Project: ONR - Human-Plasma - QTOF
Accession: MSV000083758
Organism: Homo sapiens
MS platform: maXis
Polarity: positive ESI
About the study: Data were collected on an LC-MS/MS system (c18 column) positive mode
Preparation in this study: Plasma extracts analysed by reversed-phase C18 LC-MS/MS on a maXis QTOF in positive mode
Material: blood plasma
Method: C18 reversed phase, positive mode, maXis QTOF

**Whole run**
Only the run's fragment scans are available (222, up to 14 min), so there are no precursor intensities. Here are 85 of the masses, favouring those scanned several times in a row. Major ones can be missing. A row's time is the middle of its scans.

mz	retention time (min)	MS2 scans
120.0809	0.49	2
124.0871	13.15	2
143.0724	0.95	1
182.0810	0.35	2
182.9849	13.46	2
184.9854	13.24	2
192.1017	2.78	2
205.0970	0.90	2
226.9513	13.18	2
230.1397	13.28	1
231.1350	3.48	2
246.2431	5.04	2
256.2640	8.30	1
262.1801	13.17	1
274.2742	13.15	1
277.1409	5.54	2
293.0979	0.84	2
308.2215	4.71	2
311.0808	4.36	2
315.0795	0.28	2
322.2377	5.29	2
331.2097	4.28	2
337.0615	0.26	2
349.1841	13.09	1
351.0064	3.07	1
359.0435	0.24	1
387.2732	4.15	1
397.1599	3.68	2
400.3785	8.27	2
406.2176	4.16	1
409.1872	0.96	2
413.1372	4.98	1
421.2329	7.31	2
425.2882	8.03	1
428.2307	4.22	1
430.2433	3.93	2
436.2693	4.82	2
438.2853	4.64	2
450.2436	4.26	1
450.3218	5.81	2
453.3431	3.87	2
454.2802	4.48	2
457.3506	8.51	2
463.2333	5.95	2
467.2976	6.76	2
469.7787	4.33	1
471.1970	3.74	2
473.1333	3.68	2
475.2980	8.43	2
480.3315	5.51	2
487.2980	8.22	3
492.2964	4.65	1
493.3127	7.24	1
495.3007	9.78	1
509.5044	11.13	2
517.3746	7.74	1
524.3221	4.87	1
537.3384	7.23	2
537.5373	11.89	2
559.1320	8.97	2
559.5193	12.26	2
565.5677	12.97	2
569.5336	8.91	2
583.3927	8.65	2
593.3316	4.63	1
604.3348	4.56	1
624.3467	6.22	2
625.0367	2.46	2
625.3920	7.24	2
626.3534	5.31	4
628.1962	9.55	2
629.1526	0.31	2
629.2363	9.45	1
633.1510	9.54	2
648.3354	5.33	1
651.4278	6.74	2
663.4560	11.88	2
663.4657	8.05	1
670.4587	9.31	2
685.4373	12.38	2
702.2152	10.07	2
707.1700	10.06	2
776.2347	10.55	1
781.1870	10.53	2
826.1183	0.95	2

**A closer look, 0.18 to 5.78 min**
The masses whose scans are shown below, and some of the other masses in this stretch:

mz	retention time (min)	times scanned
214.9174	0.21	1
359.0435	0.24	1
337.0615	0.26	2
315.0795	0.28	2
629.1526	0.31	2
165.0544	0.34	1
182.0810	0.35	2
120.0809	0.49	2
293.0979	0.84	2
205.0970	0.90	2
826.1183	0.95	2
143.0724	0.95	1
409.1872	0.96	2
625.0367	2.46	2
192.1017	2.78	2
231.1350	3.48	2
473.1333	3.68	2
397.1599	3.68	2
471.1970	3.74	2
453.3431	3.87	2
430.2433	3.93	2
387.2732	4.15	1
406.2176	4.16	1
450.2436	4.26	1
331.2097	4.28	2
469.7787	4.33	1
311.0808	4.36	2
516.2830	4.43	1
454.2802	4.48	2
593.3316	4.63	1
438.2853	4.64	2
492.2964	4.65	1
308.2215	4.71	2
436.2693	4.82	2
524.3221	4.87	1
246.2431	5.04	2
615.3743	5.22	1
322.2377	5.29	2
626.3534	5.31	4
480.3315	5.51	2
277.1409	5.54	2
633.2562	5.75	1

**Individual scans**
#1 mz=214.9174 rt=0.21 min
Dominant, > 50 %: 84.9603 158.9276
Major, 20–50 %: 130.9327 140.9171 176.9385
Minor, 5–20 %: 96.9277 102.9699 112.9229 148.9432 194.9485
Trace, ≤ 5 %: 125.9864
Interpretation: Reads as inorganic or metal-containing ion.

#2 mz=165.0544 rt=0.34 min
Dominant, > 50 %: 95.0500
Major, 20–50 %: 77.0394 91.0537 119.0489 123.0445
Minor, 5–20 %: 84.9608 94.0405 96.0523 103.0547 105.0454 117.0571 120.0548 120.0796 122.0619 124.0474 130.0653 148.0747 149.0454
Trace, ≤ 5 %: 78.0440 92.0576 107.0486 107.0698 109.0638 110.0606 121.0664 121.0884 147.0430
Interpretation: Precursor loses C2H2O to 123.0445, CH2O2 to 119.0489, C2H2O3 to 91.0537. Candidate ion formulas, none certain: C9H9O3+, score 0.97. If C9H9O3+: peaks explained: 123.0445 C7H7O2+, 119.0489 C8H7O+, 103.0547 C8H7+, 95.0500 C6H7O+, 91.0537 C7H7+, 77.0394 C6H5+. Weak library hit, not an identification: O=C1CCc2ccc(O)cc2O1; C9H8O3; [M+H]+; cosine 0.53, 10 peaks.

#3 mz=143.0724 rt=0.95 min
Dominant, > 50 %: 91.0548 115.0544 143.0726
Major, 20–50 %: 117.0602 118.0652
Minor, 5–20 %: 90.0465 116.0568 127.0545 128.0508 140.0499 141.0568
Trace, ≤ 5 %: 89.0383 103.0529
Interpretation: Small ions: 127.0545 C10H7+, 115.0544 C9H7+, 91.0548 C7H7+, 89.0383 C7H5+. Commonly read as 91.0548 (benzyl or tropylium), though other structures fit.

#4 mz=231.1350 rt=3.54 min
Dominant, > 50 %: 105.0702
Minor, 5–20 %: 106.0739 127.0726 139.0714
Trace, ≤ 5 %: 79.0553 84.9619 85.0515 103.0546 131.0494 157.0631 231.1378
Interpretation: Likely formula C11H14N6 ([M+H]+, ion C11H15N6+). Class: Benzene and substituted derivatives.
Ranked candidates for C11H14N6 [M+H]+: 2-N-[(2-methylphenyl)methyl]-1,3,5-triazine-2,4,6-triamine, Cc1ccccc1CNc1nc(N)nc(N)n1 50% | 2-N-[(4-methylphenyl)methyl]-1,3,5-triazine-2,4,6-triamine, Cc1ccc(CNc2nc(N)nc(N)n2)cc1 4% | none of these 46%

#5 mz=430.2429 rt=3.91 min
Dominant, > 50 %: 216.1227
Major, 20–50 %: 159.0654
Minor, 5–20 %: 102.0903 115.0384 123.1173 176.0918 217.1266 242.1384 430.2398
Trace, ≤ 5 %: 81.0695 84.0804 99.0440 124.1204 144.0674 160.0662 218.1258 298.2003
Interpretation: [M+H]+ of C21H35NO8, probably COC(=O)CCC(=O)OCCN1C(C)(C)CC(OC(=O)CCC(=O)OC)CC1(C)C. Class: Carboxylic acids and derivatives.
Assigned peaks: 99.0440 C5H7O2+ | 115.0384 C5H7O3+ (piece *C(=O)CCC(=O)OC) | 123.1173 C9H15+ | 159.0654 C7H11O4+ (piece *CCOC(=O)CCC(=O)OC) | 176.0918 C7H14NO4+ | 216.1227 C10H18NO4+ | 242.1384 C12H20NO4+ | 430.2398 C21H36NO8+ precursor
Ranked candidates for C21H35NO8 [M+H]+: COC(=O)CCC(=O)OCCN1C(C)(C)CC(OC(=O)CCC(=O)OC)CC1(C)C 78% | none of these 22%

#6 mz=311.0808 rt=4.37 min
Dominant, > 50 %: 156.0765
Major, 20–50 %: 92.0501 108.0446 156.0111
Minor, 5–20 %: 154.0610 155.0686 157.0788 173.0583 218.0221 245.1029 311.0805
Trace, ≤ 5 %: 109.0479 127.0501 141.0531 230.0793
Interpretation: [M+H]+ of C12H14N4O4S, probably Sulfadimethoxine, COc1cc(NS(=O)(=O)c2ccc(N)cc2)nc(OC)n1. Class: Benzene and substituted derivatives.
Assigned peaks: 92.0501 C6H6N+ (piece *c1ccc(N)cc1) | 108.0446 C6H6NO+ | 127.0501 C5H7N2O2+ | 154.0610 C6H8N3O2+ (piece *Nc1cc(OC)nc(OC)n1) | 156.0111 C6H6NO2S+ (piece *S(=O)(=O)c1ccc(N)cc1) | 156.0765 C6H10N3O2+ (piece *Nc1cc(OC)nc(OC)n1) | 218.0221 C6H8N3O4S+ (piece *S(=O)(=O)Nc1cc(OC)nc(OC)n1) | 245.1029 C12H13N4O2+ | 311.0805 C12H15N4O4S+ precursor
Ranked candidates for C12H14N4O4S [M+H]+: Sulfadimethoxine, COc1cc(NS(=O)(=O)c2ccc(N)cc2)nc(OC)n1 79% | sulphamoprine, COc1cc(OC)nc(NS(=O)(=O)c2ccc(N)cc2)n1 9% | Sulfadoxine, COc1ncnc(NS(=O)(=O)c2ccc(N)cc2)c1OC 5% | none of these 7%

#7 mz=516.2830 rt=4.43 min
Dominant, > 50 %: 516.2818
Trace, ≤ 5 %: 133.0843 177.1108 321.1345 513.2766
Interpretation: Ion formula probably C22H46NO10S+. A better scan would help confirm this.

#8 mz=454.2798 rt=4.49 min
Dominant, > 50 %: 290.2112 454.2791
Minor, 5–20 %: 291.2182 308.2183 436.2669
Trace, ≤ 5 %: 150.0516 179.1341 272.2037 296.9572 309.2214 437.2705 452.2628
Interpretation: Likely formula C24H39NO7 ([M+H]+, ion C24H40NO7+).
Assigned peaks: 290.2112 C18H28NO2+ | 291.2182 C15H31O5+ | 454.2791 C24H40NO7+ precursor

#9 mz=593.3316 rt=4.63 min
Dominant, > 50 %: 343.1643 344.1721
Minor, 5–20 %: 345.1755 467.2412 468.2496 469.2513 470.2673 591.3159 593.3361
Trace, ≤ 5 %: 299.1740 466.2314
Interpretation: Likely formula C33H44N4O6 ([M+H]+, ion C33H45N4O6+). Class: Tetrapyrroles and derivatives.
Assigned peaks: 343.1643 C19H23N2O4+ | 344.1721 C19H24N2O4+• | 466.2314 C26H32N3O5+ | 467.2412 C28H35O6+ | 468.2496 C26H34N3O5+ | 469.2513 C30H33N2O3+ | 593.3361 C33H45N4O6+ precursor
Ranked candidates for C33H44N4O6 [M+H]+: CCC1=C(C)C(=O)NC1CC1=NC(=Cc2[nH]c(CC3NC(=O)C(CC)C3C)c(C)c2CCC(=O)O)C(CCC(=O)O)=C1C (in silico) 12% | CCC=C(C)C(Cc1[nH]c(C=C2N=C(CC3NC(=O)C(C)=C3CC)C(C)=C2CCC(=O)O)c(CCC(=O)O)c1C)NC=O 4% | none of these 84%

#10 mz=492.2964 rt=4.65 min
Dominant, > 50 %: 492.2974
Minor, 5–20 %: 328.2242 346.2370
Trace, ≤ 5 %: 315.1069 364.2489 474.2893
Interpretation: Ion formula probably C27H42NO7+.
Assigned peaks: 346.2370 C21H32NO3+ | 364.2489 C21H34NO4+ | 492.2974 C27H42NO7+ precursor

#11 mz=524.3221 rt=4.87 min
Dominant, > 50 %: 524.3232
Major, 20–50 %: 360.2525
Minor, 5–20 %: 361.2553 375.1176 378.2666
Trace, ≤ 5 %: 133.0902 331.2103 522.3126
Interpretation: Likely formula C28H45NO8 ([M+H]+, ion C28H46NO8+). A better scan would help confirm this.
Assigned peaks: 331.2103 C17H31O6+ | 360.2525 C22H34NO3+ | 524.3232 C28H46NO8+ precursor

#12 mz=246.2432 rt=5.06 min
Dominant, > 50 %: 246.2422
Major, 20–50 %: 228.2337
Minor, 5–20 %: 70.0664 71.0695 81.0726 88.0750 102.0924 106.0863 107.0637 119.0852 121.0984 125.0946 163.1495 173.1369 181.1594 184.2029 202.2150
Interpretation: Ion formula C14H32NO2+; adduct and structure open. A better scan would help confirm this.

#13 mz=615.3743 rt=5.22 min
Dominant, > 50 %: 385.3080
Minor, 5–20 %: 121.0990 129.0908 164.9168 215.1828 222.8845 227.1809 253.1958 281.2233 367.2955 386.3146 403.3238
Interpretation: Ion formula C32H55O11+; adduct and structure open. A better scan would help confirm this.

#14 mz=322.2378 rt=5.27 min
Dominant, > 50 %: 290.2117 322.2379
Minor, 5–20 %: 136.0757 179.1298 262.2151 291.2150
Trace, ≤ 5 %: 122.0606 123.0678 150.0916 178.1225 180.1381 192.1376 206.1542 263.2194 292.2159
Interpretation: [M+H]+ of C19H31NO3; a weak lead is methyl 12-(5-hydroxy-6-methyl-2-pyridinyl)dodecanoate, COC(=O)CCCCCCCCCCCc1ccc(O)c(C)n1 or something close to it.
Assigned peaks: 122.0606 C7H8NO+ | 136.0757 C8H10NO+ | 179.1298 C11H17NO+• | 192.1376 C12H18NO+ | 290.2117 C18H28NO2+ | 322.2379 C19H32NO3+ precursor
Ranked candidates for C19H31NO3 [M+H]+: methyl 12-(5-hydroxy-6-methyl-2-pyridinyl)dodecanoate, COC(=O)CCCCCCCCCCCc1ccc(O)c(C)n1 27% | none of these 73%

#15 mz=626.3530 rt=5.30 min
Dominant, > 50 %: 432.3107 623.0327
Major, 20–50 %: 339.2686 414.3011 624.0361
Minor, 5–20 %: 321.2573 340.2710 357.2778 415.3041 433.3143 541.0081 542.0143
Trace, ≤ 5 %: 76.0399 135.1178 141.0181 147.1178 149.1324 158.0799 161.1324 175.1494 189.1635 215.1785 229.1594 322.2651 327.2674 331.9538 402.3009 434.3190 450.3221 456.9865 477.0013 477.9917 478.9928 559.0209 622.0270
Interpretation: Likely formula C32H51NO11 ([M+H]+, ion C32H52NO11+).

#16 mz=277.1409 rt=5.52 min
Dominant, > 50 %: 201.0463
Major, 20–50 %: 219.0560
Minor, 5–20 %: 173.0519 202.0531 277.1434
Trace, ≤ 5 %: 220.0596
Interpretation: Ion formula C14H22NaO4+; adduct and structure open. This ion alone may not settle the call. Much of the strong signal is not assigned to this ion.

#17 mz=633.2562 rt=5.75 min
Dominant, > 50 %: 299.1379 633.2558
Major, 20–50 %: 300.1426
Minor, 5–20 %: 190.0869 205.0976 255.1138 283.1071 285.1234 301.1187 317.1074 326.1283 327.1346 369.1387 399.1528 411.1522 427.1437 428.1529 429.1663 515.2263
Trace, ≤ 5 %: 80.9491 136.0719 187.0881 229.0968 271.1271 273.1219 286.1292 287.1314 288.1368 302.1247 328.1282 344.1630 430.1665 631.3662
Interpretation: Ion formula probably C33H37N4O9+.
Assigned peaks: 190.0869 C11H12NO2+ | 205.0976 C11H13N2O2+ | 229.0968 C13H13N2O2+ | 255.1138 C15H15N2O2+ | 283.1071 C16H15N2O3+ | 285.1234 C16H17N2O3+ | 286.1292 C13H20NO6+ | 299.1379 C17H19N2O3+ | 301.1187 C16H17N2O4+ | 317.1074 C23H13N2+ | 326.1283 C21H16N3O+ | 327.1346 C18H19N2O4+ | 369.1387 C15H21N4O7+ | 411.1522 C17H23N4O8+ | 427.1437 C17H23N4O9+ | 429.1663 C22H25N2O7+ | 633.2558 C33H37N4O9+ precursor

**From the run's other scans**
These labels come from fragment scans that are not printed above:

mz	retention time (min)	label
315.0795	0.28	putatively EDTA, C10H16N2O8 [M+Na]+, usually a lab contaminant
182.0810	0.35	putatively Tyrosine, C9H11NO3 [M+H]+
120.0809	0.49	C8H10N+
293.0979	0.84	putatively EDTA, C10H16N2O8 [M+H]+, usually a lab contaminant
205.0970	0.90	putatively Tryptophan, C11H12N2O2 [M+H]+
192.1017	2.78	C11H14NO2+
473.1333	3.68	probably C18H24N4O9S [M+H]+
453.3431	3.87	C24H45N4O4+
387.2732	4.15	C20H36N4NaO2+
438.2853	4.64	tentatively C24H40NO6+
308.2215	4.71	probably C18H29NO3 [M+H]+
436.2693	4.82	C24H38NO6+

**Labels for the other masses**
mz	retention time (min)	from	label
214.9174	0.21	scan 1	probably an inorganic or metal-containing ion
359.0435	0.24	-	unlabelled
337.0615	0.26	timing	probably [M+2Na-H]+ of the molecule that gives 315.0795 (putatively EDTA), usually a lab contaminant
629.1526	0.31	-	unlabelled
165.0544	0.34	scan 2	unlabelled
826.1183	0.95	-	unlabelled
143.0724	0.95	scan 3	unlabelled
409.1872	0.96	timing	probably [2M+H]+ of the molecule that gives 205.0970 (putatively Tryptophan)
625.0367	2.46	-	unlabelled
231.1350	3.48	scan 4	probably C11H14N6 [M+H]+
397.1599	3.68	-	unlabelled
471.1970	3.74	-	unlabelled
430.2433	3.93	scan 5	likely COC(=O)CCC(=O)OCCN1C(C)(C)CC(OC(=O)CCC(=O)OC)CC1(C)C, C21H35NO8 [M+H]+, usually a lab contaminant
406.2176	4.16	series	likely a PEG-type polymer or detergent, in a series 44.026 Da apart in neutral mass
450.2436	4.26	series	likely a PEG-type polymer or detergent, in a series 44.026 Da apart in neutral mass
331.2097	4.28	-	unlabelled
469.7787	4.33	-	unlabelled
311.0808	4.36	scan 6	likely Sulfadimethoxine, C12H14N4O4S [M+H]+, often an added standard
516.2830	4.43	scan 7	tentatively C22H46NO10S+, in a PEG-type series, so probably a contaminant
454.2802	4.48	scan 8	probably C24H39NO7 [M+H]+
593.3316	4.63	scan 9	probably C33H44N4O6 [M+H]+
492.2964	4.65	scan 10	tentatively C27H42NO7+
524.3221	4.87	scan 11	probably C28H45NO8 [M+H]+
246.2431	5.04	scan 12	probably C14H32NO2+
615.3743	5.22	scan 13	probably C32H55O11+
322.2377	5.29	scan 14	tentatively methyl 12-(5-hydroxy-6-methyl-2-pyridinyl)dodecanoate or an isomer, C19H31NO3 [M+H]+
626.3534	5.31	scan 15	probably C32H51NO11 [M+H]+
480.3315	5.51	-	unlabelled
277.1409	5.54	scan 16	probably C14H22NaO4+ (the spectrum may be mixed)
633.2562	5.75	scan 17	tentatively C33H37N4O9+

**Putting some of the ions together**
- At 0.28 min, 2 masses probably come from one molecule, putatively EDTA (C10H16N2O8), usually a lab contaminant: 315.0795 [M+Na]+ and 337.0615 [M+2Na-H]+.
- At 0.90 min, 2 masses probably come from one molecule, putatively Tryptophan (C11H12N2O2): 205.0970 [M+H]+ and 409.1872 [2M+H]+.